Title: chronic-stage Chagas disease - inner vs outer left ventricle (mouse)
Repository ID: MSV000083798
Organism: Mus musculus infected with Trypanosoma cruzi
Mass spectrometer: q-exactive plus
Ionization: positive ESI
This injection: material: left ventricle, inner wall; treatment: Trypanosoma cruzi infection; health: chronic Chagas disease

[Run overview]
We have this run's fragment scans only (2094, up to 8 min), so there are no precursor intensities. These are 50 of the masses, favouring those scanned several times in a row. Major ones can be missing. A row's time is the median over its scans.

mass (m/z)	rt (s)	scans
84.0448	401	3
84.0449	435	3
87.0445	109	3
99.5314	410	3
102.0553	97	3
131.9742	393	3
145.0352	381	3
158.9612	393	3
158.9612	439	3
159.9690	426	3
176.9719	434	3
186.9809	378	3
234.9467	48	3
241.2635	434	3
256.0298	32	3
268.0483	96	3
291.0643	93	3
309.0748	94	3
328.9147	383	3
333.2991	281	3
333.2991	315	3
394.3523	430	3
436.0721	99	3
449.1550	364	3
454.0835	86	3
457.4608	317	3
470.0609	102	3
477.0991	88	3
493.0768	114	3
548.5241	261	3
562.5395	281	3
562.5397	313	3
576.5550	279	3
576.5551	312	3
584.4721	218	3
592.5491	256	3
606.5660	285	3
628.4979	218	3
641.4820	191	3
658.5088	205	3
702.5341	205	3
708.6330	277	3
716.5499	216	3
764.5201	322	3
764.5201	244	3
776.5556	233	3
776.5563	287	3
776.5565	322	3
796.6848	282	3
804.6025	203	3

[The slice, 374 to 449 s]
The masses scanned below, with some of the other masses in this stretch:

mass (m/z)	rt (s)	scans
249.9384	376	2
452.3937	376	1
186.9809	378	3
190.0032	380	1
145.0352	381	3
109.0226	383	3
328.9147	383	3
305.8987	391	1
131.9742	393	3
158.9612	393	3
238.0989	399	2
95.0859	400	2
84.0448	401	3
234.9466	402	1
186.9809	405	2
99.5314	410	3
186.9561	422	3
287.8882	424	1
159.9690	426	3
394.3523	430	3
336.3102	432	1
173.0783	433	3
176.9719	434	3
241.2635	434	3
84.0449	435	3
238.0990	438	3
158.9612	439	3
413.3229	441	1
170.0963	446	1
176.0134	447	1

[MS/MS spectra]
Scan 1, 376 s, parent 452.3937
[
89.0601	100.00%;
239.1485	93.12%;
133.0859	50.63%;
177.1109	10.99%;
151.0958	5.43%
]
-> [M+NH4]+ of C24H50O6; a weak lead is CCCCCCCCCCCCCCOCCOCCOCCOCCOCCO or something close to it. Confidence 0.52. Likely class: Organooxygen compounds.
Annotated peaks:
  151.0958 C6H15O4+
  239.1485 C10H23O6+
Possible structures for C24H50O6 [M+NH4]+ (probability):
  CCCCCCCCCCCCCCOCCOCCOCCOCCOCCO (44%)
  something else (56%)

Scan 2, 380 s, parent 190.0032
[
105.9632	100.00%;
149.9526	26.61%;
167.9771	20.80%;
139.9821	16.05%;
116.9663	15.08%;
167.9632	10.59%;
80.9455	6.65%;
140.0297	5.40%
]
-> Likely inorganic or metal-containing ion. Confidence 0.80.

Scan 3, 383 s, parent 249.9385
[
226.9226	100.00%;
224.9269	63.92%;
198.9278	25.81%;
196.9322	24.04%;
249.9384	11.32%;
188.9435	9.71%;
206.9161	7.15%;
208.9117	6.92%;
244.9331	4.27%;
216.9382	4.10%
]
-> Likely inorganic or metal-containing ion. Confidence 0.80.

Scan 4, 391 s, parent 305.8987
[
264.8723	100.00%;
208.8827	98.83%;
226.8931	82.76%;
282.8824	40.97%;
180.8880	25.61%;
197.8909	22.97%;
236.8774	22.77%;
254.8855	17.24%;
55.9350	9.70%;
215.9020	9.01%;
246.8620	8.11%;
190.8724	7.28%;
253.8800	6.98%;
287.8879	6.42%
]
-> Likely inorganic or metal-containing ion. Confidence 0.80.

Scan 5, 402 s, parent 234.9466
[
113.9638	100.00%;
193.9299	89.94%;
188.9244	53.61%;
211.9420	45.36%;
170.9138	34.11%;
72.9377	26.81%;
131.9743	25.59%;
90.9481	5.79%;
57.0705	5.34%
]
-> Likely inorganic or metal-containing ion. Confidence 0.80.

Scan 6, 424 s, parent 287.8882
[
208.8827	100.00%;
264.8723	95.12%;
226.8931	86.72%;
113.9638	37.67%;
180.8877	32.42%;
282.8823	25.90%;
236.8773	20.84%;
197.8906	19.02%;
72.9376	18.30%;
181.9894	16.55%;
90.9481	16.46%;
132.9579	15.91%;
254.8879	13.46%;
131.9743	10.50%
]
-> Likely inorganic or metal-containing ion. Confidence 0.80.

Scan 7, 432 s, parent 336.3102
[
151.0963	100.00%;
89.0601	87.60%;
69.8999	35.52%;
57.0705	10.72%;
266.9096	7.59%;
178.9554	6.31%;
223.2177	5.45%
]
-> Likely Triethylene Glycol Monododecyl Ether, CCCCCCCCCCCCOCCOCCOCCO or a close isomer (C18H38O4, [M+NH4]+). Confidence 0.74. Likely class: Organooxygen compounds.
Annotated peaks:
  57.0705 C4H9+
  151.0963 C6H15O4+ (C12H27N lost)

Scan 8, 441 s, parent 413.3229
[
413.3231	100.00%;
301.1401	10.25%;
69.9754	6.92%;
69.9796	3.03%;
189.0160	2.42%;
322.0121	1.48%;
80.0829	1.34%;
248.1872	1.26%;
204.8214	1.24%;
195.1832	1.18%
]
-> Ion formula probably C22H46NaO5+. This ion alone may not settle the call.

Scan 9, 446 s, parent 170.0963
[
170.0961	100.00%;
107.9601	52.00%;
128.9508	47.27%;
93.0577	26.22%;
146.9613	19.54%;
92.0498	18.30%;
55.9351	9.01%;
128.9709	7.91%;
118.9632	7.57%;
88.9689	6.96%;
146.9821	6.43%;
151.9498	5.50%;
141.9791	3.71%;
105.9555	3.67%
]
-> Composition C12H12N+; not identified further.

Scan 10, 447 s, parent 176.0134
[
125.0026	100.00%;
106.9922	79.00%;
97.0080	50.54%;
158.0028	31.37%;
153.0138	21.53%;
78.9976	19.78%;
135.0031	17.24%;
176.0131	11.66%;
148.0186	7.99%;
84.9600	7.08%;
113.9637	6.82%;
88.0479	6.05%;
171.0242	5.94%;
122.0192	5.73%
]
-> Probably not a sample metabolite as such: calcium adduct ion, CaC6H6N3O+. Confidence 0.90.

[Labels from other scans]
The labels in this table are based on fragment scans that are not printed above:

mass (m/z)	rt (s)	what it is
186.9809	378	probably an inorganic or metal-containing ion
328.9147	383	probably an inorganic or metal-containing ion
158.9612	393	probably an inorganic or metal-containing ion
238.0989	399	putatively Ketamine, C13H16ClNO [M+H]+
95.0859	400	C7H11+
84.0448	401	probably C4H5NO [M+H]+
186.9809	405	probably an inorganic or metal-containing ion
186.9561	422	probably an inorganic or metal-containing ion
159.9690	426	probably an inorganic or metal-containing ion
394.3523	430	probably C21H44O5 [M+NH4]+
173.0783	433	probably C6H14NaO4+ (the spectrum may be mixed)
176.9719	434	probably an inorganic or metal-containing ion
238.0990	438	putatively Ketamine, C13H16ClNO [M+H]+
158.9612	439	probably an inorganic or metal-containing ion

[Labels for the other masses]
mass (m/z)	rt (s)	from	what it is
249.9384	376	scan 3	probably an inorganic or metal-containing ion
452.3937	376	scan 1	tentatively CCCCCCCCCCCCCCOCCOCCOCCOCCOCCO or an isomer, C24H50O6 [M+NH4]+, usually a lab contaminant
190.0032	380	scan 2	probably an inorganic or metal-containing ion
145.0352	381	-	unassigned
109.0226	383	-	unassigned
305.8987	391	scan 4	probably an inorganic or metal-containing ion
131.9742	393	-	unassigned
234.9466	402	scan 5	probably an inorganic or metal-containing ion
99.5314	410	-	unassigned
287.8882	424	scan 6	probably an inorganic or metal-containing ion
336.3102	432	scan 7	likely Triethylene Glycol Monododecyl Ether or an isomer, C18H38O4 [M+NH4]+, usually a lab contaminant
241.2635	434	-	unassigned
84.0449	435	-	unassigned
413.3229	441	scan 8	tentatively C22H46NaO5+
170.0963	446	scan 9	probably C12H12N+
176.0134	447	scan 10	probably a calcium adduct ion